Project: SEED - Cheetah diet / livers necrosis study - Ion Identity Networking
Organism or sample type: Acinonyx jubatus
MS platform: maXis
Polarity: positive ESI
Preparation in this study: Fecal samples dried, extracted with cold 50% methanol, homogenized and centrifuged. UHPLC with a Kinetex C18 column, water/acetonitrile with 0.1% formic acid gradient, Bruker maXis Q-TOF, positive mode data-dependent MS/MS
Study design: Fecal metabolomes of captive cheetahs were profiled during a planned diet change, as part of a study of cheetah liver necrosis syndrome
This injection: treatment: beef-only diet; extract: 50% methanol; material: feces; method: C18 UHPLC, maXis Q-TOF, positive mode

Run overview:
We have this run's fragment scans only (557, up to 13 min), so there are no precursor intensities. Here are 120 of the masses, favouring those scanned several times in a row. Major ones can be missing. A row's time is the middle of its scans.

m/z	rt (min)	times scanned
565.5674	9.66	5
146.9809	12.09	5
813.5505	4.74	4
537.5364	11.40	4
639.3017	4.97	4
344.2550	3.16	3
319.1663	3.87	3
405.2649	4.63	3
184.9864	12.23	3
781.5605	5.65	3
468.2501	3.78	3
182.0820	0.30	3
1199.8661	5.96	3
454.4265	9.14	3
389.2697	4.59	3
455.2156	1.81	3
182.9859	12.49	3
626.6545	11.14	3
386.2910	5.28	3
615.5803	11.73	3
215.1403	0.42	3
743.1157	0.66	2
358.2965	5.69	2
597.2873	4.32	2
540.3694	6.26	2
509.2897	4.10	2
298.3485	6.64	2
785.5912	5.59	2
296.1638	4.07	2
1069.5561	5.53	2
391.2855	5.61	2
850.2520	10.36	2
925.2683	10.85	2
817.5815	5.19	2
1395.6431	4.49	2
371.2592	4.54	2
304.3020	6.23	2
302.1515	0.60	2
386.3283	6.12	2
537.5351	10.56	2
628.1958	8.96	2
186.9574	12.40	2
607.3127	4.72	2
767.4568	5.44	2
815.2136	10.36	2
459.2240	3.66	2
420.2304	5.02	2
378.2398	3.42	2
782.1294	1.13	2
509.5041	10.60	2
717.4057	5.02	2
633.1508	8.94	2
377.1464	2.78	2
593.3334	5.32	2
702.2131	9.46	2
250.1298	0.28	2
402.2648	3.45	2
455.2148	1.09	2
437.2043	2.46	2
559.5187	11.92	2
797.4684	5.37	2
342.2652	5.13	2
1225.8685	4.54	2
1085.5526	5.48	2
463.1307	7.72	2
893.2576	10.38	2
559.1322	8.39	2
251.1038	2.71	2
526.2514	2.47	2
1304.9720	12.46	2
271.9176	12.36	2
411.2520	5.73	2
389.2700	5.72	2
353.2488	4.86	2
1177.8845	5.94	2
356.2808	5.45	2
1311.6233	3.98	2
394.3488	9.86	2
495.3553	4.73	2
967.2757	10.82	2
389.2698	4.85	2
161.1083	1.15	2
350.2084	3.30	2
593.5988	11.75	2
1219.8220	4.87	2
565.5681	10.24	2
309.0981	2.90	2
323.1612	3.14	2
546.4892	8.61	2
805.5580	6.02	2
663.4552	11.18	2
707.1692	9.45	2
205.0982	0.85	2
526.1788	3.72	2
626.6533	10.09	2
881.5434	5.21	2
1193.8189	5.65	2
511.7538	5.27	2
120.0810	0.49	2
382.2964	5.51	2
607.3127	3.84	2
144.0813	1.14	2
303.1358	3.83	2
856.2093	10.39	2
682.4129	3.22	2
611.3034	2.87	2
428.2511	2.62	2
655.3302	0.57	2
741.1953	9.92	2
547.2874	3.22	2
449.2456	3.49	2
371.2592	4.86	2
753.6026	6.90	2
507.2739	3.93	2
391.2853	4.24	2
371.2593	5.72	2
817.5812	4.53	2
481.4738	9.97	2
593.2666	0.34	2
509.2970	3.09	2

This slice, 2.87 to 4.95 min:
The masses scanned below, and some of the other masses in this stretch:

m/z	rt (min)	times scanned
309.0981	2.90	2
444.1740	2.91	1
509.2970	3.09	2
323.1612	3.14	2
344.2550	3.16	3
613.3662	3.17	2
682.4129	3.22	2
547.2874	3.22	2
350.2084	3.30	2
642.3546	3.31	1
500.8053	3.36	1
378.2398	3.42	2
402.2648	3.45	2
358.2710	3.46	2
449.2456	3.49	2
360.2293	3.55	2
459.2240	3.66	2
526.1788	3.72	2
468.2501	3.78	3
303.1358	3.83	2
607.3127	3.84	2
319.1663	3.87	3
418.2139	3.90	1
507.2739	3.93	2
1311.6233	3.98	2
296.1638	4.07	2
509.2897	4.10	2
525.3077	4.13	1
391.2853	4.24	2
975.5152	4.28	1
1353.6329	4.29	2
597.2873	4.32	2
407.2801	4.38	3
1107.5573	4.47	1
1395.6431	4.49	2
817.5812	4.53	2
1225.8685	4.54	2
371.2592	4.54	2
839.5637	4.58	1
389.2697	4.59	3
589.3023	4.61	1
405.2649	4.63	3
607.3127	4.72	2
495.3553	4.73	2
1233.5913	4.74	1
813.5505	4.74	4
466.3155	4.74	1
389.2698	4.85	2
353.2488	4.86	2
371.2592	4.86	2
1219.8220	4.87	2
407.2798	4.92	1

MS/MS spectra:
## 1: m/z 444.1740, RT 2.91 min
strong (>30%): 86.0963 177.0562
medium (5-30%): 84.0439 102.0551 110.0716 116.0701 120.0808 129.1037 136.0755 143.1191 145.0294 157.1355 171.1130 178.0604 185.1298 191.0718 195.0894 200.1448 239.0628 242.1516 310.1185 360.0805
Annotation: Tentative composition C22H26N3O7+. The call may need more than this one scan. Confidence 0.56.
Peaks: 310.1185 C17H16N3O3+; 242.1516 C11H20N3O3+; 200.1448 C14H18N+; 191.0718 C11H11O3+; 185.1298 C9H17N2O2+; 177.0562 C10H9O3+; 171.1130 C8H15N2O2+; 157.1355 C8H17N2O+; 145.0294 C9H5O2+; 143.1191 C7H15N2O+; 136.0755 C8H10NO+; 129.1037 C6H13N2O+; 120.0808 C8H10N+; 116.0701 C5H10NO2+; 110.0716 C5H8N3+; 102.0551 C4H8NO2+; 86.0963 C5H12N+; 84.0439 C4H6NO+
Possible structures for C22H25N3O7 [M+H]+ (probability): Tyr-Phe-Asp, NC(Cc1ccc(O)cc1)C(=O)NC(Cc1ccccc1)C(=O)NC(CC(=O)O)C(=O)O, p=38%; none of these, p=62%

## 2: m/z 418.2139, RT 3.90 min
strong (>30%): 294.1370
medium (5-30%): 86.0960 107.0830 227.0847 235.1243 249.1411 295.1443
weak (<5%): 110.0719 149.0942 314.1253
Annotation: Formula candidates: C25H28N3O3+ 0.51. If right, neutral C25H27N3O3, [M+H]+. Under C25H28N3O3+: fragments: 295.1443 C18H19N2O2+, 249.1411 C17H17N2+, 235.1243 C16H15N2+, 227.0847 C18H11+, 110.0719 C5H8N3+, 107.0830 C3H11N2O2+, 86.0960 C5H12N+.

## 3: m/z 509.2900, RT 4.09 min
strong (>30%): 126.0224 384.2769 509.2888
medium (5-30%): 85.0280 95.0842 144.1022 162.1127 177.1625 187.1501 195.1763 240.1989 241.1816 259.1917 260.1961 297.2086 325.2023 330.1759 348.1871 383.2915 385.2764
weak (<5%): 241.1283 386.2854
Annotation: Ion C23H45N2O8S+, likely [M+H]+ of C23H44N2O8S; structure open. Confidence 0.95. Likely class: Fatty Acyls.
Peaks: 509.2888 C23H45N2O8S+ precursor; 385.2764 C22H41O3S+; 384.2769 C21H38NO5+; 383.2915 C21H39N2O4+; 348.1871 C16H30NO5S+; 330.1759 C16H28NO4S+; 325.2023 C18H29O5+; 297.2086 C17H29O4+; 259.1917 C14H27O4+; 241.1816 C14H25O3+; 195.1763 C13H23O+; 187.1501 C14H19+; 162.1127 C7H16NO3+; 144.1022 C7H14NO2+; 126.0224 C2H8NO3S+; 85.0280 C4H5O2+
Possible structures for C23H44N2O8S [M+H]+ (probability): C[N+](C)(C)CC(CC(=O)[O-])OC(=O)CCCCCCCCCCCCC(=O)NCCS(=O)(=O)O (in silico), p=22%; none of these, p=78%

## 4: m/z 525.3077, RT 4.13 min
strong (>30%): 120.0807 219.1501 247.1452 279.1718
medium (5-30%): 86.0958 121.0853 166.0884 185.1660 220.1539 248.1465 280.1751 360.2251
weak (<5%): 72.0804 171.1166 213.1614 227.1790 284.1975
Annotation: Ion C29H41N4O5+, likely [M+H]+ of C29H40N4O5; structure open. Confidence 0.99. Likely class: Polypeptides.
Peaks: 284.1975 C14H26N3O3+; 279.1718 C15H23N2O3+; 247.1452 C14H19N2O2+; 219.1501 C13H19N2O+; 213.1614 C11H21N2O2+; 185.1660 C10H21N2O+; 120.0807 C8H10N+; 86.0958 C5H12N+; 72.0804 C4H10N+
Possible structures for C29H40N4O5 [M+H]+ (probability): CC(C)CC(NC(=O)C(NC(=O)C(N)Cc1ccccc1)C(C)C)C(=O)NC(Cc1ccccc1)C(=O)O (in silico), p=18%; CCC(C)C(NC(=O)C(NC(=O)C(N)Cc1ccccc1)C(C)C)C(=O)NC(Cc1ccccc1)C(=O)O (in silico), p=5%; none of these, p=77%

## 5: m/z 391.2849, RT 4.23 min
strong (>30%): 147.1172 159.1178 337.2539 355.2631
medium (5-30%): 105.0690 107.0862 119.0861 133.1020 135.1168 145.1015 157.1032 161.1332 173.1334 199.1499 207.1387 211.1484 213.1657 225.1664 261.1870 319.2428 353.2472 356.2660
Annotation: Ion C24H39O4+, likely [M+H]+ of C24H38O4; structure open. Confidence 0.78. Likely class: Steroids and steroid derivatives.
Peaks: 355.2631 C24H35O2+ loss of 2 H2O; 337.2539 C24H33O+ loss of 3 H2O; 319.2428 C24H31+; 261.1870 C17H25O2+; 213.1657 C16H21+; 211.1484 C16H19+; 207.1387 C13H19O2+; 199.1499 C15H19+; 173.1334 C13H17+; 161.1332 C12H17+; 159.1178 C12H15+; 147.1172 C11H15+; 145.1015 C11H13+; 135.1168 C10H15+; 133.1020 C10H13+; 119.0861 C9H11+; 107.0862 C8H11+; 105.0690 C8H9+
Possible structures (probability): CC(CCC(=O)O)C1CCC2C3CC(=O)C4CC(O)CCC4(C)C3CCC12C as [M+H]+, p=16%; 3beta,7beta-Dihydroxychol-5-en-24-oic Acid, CC(CCC(=O)O)C1CCC2C3C(O)C=C4CC(O)CCC4(C)C3CCC12C as [M+H]+, p=6%; Muricholic acid, CC(CCC(=O)O)C1CCC2C3C(O)C(O)C4CC(O)CCC4(C)C3CCC12C as [M+H-H2O]+, p=4%; 12alpha-hydroxy-3-oxo-5beta-cholan-24-oate, CC(CCC(=O)O)C1CCC2C3CCC4CC(=O)CCC4(C)C3CC(O)C12C as [M+H]+, p=4%; none of these, p=70%

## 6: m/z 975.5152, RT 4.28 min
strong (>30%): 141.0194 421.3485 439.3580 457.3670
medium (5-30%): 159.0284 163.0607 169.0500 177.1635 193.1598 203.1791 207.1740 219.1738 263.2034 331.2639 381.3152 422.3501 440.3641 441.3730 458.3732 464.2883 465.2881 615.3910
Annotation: Ion C48H79O20+, likely [M+H]+ of C48H78O20; structure open. Confidence 0.92.
Peaks: 615.3910 C36H55O8+; 465.2881 C26H41O7+; 457.3670 C30H49O3+; 441.3730 C30H49O2+; 439.3580 C30H47O2+; 421.3485 C30H45O+; 381.3152 C27H41O+; 331.2639 C22H35O2+; 263.2034 C17H27O2+; 219.1738 C15H23O+; 207.1740 C14H23O+; 203.1791 C15H23+; 193.1598 C13H21O+; 177.1635 C13H21+; 169.0500 C8H9O4+; 163.0607 C6H11O5+; 159.0284 C6H7O5+; 141.0194 C6H5O4+

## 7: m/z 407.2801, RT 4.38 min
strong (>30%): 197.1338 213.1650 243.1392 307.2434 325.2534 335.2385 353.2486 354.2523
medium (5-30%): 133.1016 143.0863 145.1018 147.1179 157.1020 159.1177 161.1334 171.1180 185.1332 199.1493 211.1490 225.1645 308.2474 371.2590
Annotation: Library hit: 3-alpha-7-beta-12-keto; C24H38O5; [M+H]+; CC(CCC(=O)O)C1CCC2C3C(O)CC4CC(O)CCC4(C)C3CC(=O)C12C. (Lipids and lipid-like molecules / Steroids and steroid derivatives).
Peaks: 371.2590 C24H35O3+ loss of 2 H2O; 353.2486 C24H33O2+ loss of 3 H2O; 335.2385 C24H31O+; 325.2534 C23H33O+; 307.2434 C23H31+; 213.1650 C16H21+; 211.1490 C16H19+; 199.1493 C15H19+; 197.1338 C15H17+; 185.1332 C14H17+; 171.1180 C13H15+; 161.1334 C12H17+; 159.1177 C12H15+; 157.1020 C12H13+; 147.1179 C11H15+; 145.1018 C11H13+; 143.0863 C11H11+; 133.1016 C10H13+

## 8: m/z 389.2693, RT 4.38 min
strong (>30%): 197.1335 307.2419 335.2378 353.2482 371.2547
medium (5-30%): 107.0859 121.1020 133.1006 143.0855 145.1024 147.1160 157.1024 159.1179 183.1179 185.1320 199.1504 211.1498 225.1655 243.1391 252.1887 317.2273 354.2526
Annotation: Composition C24H37O4+; not identified further. Confidence 1.00. Likely class: Steroids and steroid derivatives.
Peaks: 353.2482 C24H33O2+ loss of 2 H2O; 335.2378 C24H31O+ loss of 3 H2O; 317.2273 C24H29+; 307.2419 C23H31+; 243.1391 C16H19O2+; 225.1655 C17H21+; 211.1498 C16H19+; 199.1504 C15H19+; 197.1335 C15H17+; 185.1320 C14H17+; 183.1179 C14H15+; 159.1179 C12H15+; 157.1024 C12H13+; 147.1160 C11H15+; 145.1024 C11H13+; 143.0855 C11H11+; 133.1006 C10H13+; 121.1020 C9H13+; 107.0859 C8H11+

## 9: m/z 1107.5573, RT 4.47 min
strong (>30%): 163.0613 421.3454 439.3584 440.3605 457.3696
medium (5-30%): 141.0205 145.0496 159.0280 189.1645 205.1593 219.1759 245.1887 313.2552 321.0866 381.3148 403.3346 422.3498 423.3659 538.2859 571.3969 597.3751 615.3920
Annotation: [M+H]+ of C53H86O24; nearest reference CC1(C)CC2C3=CCC4C5(C)CCC(OC6OC(C(=O)O)C(O)C(O)C6OC6OC(CO)C(O)C(O)C6O)C(C)(CO)C5CCC4(C)C3(C)CCC2(C)C(OC2OCC(O)C(OC3OC(CO)C(O)C(O)C3O)C2O)C1O, or a close isomer. (Lipids and lipid-like molecules > Prenol lipids).
Peaks: 457.3696 C30H49O3+; 439.3584 C30H47O2+; 423.3659 C30H47O+; 421.3454 C30H45O+; 403.3346 C30H43+; 381.3148 C27H41O+; 219.1759 C15H23O+; 189.1645 C14H21+; 163.0613 C6H11O5+; 159.0280 C6H7O5+; 145.0496 C6H9O4+

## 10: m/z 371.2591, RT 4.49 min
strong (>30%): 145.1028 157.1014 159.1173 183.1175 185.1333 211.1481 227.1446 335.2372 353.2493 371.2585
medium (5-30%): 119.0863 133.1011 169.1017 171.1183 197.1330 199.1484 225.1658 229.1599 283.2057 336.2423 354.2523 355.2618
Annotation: Tentative composition C24H35O3+. Confidence 0.71.
Peaks: 371.2585 C24H35O3+ precursor; 353.2493 C24H33O2+ loss of H2O; 335.2372 C24H31O+ loss of 2 H2O; 283.2057 C20H27O+ loss of C4H8O2; 229.1599 C16H21O+; 227.1446 C16H19O+; 225.1658 C17H21+; 211.1481 C16H19+; 199.1484 C15H19+; 197.1330 C15H17+; 185.1333 C14H17+; 183.1175 C14H15+; 171.1183 C13H15+; 169.1017 C13H13+; 159.1173 C12H15+; 157.1014 C12H13+; 145.1028 C11H13+; 133.1011 C10H13+; 119.0863 C9H11+

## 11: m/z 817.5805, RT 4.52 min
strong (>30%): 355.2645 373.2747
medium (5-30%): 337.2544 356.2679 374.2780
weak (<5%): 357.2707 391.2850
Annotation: Tentative composition C48H81O10+. Confidence 0.72.
Peaks: 373.2747 C24H37O3+; 355.2645 C24H35O2+; 337.2544 C24H33O+

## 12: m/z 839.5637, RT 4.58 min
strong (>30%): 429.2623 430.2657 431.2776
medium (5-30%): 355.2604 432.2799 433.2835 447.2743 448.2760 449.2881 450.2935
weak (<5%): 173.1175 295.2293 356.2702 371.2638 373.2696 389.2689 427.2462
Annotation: Composition C48H80NaO10+; not identified further. Confidence 1.00. Likely class: Steroids and steroid derivatives.
Peaks: 355.2604 C22H36NaO2+

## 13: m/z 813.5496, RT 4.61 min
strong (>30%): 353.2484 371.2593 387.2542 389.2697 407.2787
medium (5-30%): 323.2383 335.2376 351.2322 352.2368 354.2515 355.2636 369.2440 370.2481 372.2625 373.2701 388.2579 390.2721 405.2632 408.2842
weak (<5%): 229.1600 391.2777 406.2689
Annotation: Composition C48H77O10+; not identified further. Confidence 1.00. Likely class: Steroids and steroid derivatives.
Peaks: 407.2787 C24H39O5+; 405.2632 C24H37O5+; 389.2697 C24H37O4+; 387.2542 C24H35O4+; 371.2593 C24H35O3+; 369.2440 C24H33O3+; 355.2636 C24H35O2+; 353.2484 C24H33O2+; 351.2322 C24H31O2+; 335.2376 C24H31O+; 323.2383 C23H31O+; 229.1600 C16H21O+

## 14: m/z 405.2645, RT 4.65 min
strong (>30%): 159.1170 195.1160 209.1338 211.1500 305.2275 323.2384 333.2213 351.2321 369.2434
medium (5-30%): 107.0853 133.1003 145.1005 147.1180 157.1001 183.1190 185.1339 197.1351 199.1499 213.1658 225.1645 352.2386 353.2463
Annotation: Tentative: 3a-7,12-diketo-cholanic-acid (C24H36O5, [M+H]+), CC(CCC(=O)O)C1CCC2C3C(=O)CC4CC(O)CCC4(C)C3CC(=O)C12C, or a close isomer. Class: Lipids and lipid-like molecules / Steroids and steroid derivatives.
Peaks: 369.2434 C24H33O3+ loss of 2 H2O; 351.2321 C24H31O2+ loss of 3 H2O; 333.2213 C24H29O+; 323.2384 C23H31O+; 305.2275 C23H29+; 211.1500 C16H19+; 209.1338 C16H17+; 199.1499 C15H19+; 195.1160 C15H15+; 185.1339 C14H17+; 183.1190 C14H15+; 159.1170 C12H15+; 147.1180 C11H15+; 145.1005 C11H13+; 133.1003 C10H13+; 107.0853 C8H11+

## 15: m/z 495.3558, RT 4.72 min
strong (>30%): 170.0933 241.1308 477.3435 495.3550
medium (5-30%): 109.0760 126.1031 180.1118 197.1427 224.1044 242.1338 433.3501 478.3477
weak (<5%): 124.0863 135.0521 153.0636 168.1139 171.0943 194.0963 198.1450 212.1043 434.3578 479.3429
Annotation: Ion C26H47N4O5+, likely [M+H]+ of C26H46N4O5; structure open. Confidence 0.97.
Peaks: 495.3550 C26H47N4O5+ precursor; 477.3435 C26H45N4O4+ loss of H2O; 241.1308 C10H17N4O3+; 224.1044 C10H14N3O3+; 170.0933 C7H12N3O2+; 126.1031 C6H12N3+; 124.0863 C6H10N3+; 109.0760 C6H9N2+
Possible structures for C26H46N4O5 [M+H]+ (probability): CCCCCCCCCCCCCC(O)CC(=O)NCCC(=O)NC(Cc1cncn1C)C(=O)O (in silico), p=6%; Cn1cncc1CC(NC(=O)CCNC(=O)CCCCCCCCCCCCCCCO)C(=O)O (in silico), p=4%; none of these, p=90%

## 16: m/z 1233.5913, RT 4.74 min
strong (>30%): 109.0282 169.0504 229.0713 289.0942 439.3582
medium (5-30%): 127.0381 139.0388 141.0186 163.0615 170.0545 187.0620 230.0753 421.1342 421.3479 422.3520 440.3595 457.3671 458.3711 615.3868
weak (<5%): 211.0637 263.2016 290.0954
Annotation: Composition C59H93O27+; not identified further. Confidence 0.97. Likely class: Organooxygen compounds.
Peaks: 457.3671 C30H49O3+; 439.3582 C30H47O2+; 421.3479 C30H45O+; 421.1342 C17H25O12+; 289.0942 C12H17O8+; 263.2016 C17H27O2+; 229.0713 C10H13O6+; 187.0620 C8H11O5+; 169.0504 C8H9O4+; 163.0615 C6H11O5+; 141.0186 C6H5O4+; 139.0388 C7H7O3+; 127.0381 C6H7O3+; 109.0282 C6H5O2+

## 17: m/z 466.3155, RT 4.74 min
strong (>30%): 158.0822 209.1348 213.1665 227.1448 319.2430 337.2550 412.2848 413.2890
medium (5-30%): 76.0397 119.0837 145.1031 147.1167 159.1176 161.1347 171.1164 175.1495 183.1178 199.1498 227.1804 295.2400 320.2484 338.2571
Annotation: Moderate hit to glycocholic acid, CC(CCC(=O)NCC(=O)O)C1CCC2C3C(O)CC4CC(O)CCC4(C)C3CC(O)C12C; C26H43NO6 as [M+H]+. The formula is firmer than the structure. Belongs to Lipids and lipid-like molecules / Steroids and steroid derivatives.
Peaks: 412.2848 C26H38NO3+ loss of 3 H2O; 337.2550 C24H33O+; 319.2430 C24H31+; 227.1804 C17H23+; 227.1448 C16H19O+; 209.1348 C16H17+; 199.1498 C15H19+; 183.1178 C14H15+; 171.1164 C13H15+; 159.1176 C12H15+; 158.0822 C7H12NO3+; 147.1167 C11H15+; 145.1031 C11H13+

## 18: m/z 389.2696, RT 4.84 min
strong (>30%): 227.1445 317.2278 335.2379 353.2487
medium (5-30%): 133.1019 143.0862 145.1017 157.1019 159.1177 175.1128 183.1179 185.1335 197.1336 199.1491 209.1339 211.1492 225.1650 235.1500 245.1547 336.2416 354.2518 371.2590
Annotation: Composition C24H37O4+; not identified further. Confidence 1.00. Likely class: Steroids and steroid derivatives. Possibly formed in the source.
Peaks: 371.2590 C24H35O3+ loss of H2O; 353.2487 C24H33O2+ loss of 2 H2O; 335.2379 C24H31O+ loss of 3 H2O; 317.2278 C24H29+; 245.1547 C16H21O2+; 227.1445 C16H19O+; 225.1650 C17H21+; 211.1492 C16H19+; 209.1339 C16H17+; 199.1491 C15H19+; 197.1336 C15H17+; 185.1335 C14H17+; 183.1179 C14H15+; 175.1128 C12H15O+; 159.1177 C12H15+; 157.1019 C12H13+; 145.1017 C11H13+; 143.0862 C11H11+; 133.1019 C10H13+

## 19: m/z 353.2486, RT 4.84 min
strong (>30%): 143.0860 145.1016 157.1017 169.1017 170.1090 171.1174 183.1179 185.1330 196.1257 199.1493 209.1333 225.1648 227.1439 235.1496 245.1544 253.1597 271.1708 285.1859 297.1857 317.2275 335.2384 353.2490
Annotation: Composition C24H33O2+; not identified further. Confidence 1.00. Likely class: Steroids and steroid derivatives.
Peaks: 353.2490 C24H33O2+ precursor; 335.2384 C24H31O+ loss of H2O; 317.2275 C24H29+ loss of 2 H2O; 297.1857 C20H25O2+ loss of C4H8; 285.1859 C19H25O2+ loss of C5H8; 271.1708 C18H23O2+ loss of C6H10; 253.1597 C18H21O+; 245.1544 C16H21O2+; 235.1496 C18H19+; 227.1439 C16H19O+; 225.1648 C17H21+; 209.1333 C16H17+; 199.1493 C15H19+; 185.1330 C14H17+; 183.1179 C14H15+; 171.1174 C13H15+; 169.1017 C13H13+; 157.1017 C12H13+; 145.1016 C11H13+; 143.0860 C11H11+

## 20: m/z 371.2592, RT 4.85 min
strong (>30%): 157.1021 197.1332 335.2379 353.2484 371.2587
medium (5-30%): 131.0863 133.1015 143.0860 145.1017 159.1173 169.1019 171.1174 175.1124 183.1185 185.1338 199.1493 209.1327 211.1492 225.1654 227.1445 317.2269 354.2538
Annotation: Composition C24H35O3+; not identified further. Confidence 1.00. Likely class: Steroids and steroid derivatives.
Peaks: 371.2587 C24H35O3+ precursor; 353.2484 C24H33O2+ loss of H2O; 335.2379 C24H31O+ loss of 2 H2O; 317.2269 C24H29+ loss of 3 H2O; 227.1445 C16H19O+; 225.1654 C17H21+; 211.1492 C16H19+; 209.1327 C16H17+; 199.1493 C15H19+; 197.1332 C15H17+; 185.1338 C14H17+; 183.1185 C14H15+; 175.1124 C12H15O+; 171.1174 C13H15+; 169.1019 C13H13+; 159.1173 C12H15+; 157.1021 C12H13+; 145.1017 C11H13+; 143.0860 C11H11+; 133.1015 C10H13+; 131.0863 C10H11+

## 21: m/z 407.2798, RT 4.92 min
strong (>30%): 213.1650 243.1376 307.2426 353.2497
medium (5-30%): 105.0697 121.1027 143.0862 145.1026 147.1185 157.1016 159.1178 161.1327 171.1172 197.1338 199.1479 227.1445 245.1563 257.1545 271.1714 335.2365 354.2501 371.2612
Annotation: Putatively 3-alpha-7-beta-12-keto (C24H38O5, [M+H]+): CC(CCC(=O)O)C1CCC2C3C(O)CC4CC(O)CCC4(C)C3CC(=O)C12C. Belongs to Lipids and lipid-like molecules / Steroids and steroid derivatives.
Peaks: 371.2612 C24H35O3+ loss of 2 H2O; 353.2497 C24H33O2+ loss of 3 H2O; 335.2365 C24H31O+; 307.2426 C23H31+; 245.1563 C16H21O2+; 213.1650 C16H21+; 199.1479 C15H19+; 197.1338 C15H17+; 171.1172 C13H15+; 161.1327 C12H17+; 159.1178 C12H15+; 157.1016 C12H13+; 147.1185 C11H15+; 145.1026 C11H13+; 143.0862 C11H11+; 121.1027 C9H13+; 105.0697 C8H9+

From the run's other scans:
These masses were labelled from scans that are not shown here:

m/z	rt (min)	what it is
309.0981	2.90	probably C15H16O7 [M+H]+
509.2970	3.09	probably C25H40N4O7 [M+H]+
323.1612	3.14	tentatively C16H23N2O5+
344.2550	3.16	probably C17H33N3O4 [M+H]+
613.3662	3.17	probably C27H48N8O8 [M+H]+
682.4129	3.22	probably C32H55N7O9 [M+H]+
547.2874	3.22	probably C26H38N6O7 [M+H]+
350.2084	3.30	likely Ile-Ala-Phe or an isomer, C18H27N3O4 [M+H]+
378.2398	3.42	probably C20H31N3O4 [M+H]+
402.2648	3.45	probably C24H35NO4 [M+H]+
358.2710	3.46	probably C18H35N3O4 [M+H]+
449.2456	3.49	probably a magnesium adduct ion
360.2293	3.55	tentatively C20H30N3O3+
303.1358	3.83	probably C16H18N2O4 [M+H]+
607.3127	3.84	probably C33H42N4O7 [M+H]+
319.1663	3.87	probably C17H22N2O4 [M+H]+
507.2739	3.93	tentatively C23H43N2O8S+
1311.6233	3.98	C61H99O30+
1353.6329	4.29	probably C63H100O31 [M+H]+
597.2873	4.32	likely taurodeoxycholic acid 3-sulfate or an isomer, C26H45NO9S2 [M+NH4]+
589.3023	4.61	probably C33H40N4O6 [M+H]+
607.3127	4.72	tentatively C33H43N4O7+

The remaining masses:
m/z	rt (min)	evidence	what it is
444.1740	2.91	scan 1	tentatively C22H26N3O7+
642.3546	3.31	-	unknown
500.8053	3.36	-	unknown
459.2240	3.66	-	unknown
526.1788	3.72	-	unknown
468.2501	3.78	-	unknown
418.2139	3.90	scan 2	unknown
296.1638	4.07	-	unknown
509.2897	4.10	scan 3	probably C23H44N2O8S [M+H]+
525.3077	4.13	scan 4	probably C29H40N4O5 [M+H]+
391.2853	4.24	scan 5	probably C24H38O4 [M+H]+
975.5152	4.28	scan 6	probably C48H78O20 [M+H]+
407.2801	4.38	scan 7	putatively 3-alpha-7-beta-12-keto, C24H38O5 [M+H]+
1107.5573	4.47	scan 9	tentatively CC1(C)CC2C3=CCC4C5(C)CCC(OC6OC(C(=O)O)C(O)C(O)C6OC6OC(CO)C(O)C(O)C6O)C(C)(CO)C5CCC4(C)C3(C)CCC2(C)C(OC2OCC(O)C(OC3OC(CO)C(O)C(O)C3O)C2O)C1O or an isomer, C53H86O24 [M+H]+
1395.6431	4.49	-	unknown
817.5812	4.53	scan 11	tentatively C48H81O10+
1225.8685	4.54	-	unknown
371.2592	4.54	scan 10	tentatively C24H35O3+
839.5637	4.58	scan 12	C48H80NaO10+
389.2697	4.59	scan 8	C24H37O4+
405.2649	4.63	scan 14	tentatively 3a-7,12-diketo-cholanic-acid or an isomer, C24H36O5 [M+H]+
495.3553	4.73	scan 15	probably C26H46N4O5 [M+H]+
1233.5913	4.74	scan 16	C59H93O27+
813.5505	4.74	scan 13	C48H77O10+
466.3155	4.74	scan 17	tentatively glycocholic acid or an isomer, C26H43NO6 [M+H]+
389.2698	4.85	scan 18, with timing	probably [M+H-H2O]+ of the molecule that gives 407.2798 (putatively 3-alpha-7-beta-12-keto)
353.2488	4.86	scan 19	C24H33O2+
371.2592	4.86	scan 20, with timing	probably [M+H-2H2O]+ of the molecule that gives 407.2798 (putatively 3-alpha-7-beta-12-keto)
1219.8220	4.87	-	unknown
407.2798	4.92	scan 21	putatively 3-alpha-7-beta-12-keto, C24H38O5 [M+H]+

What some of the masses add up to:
- At 4.92 min, 3 masses probably come from one molecule, putatively 3-alpha-7-beta-12-keto (C24H38O5): 407.2798 [M+H]+, 389.2698 [M+H-H2O]+ and 371.2592 [M+H-2H2O]+.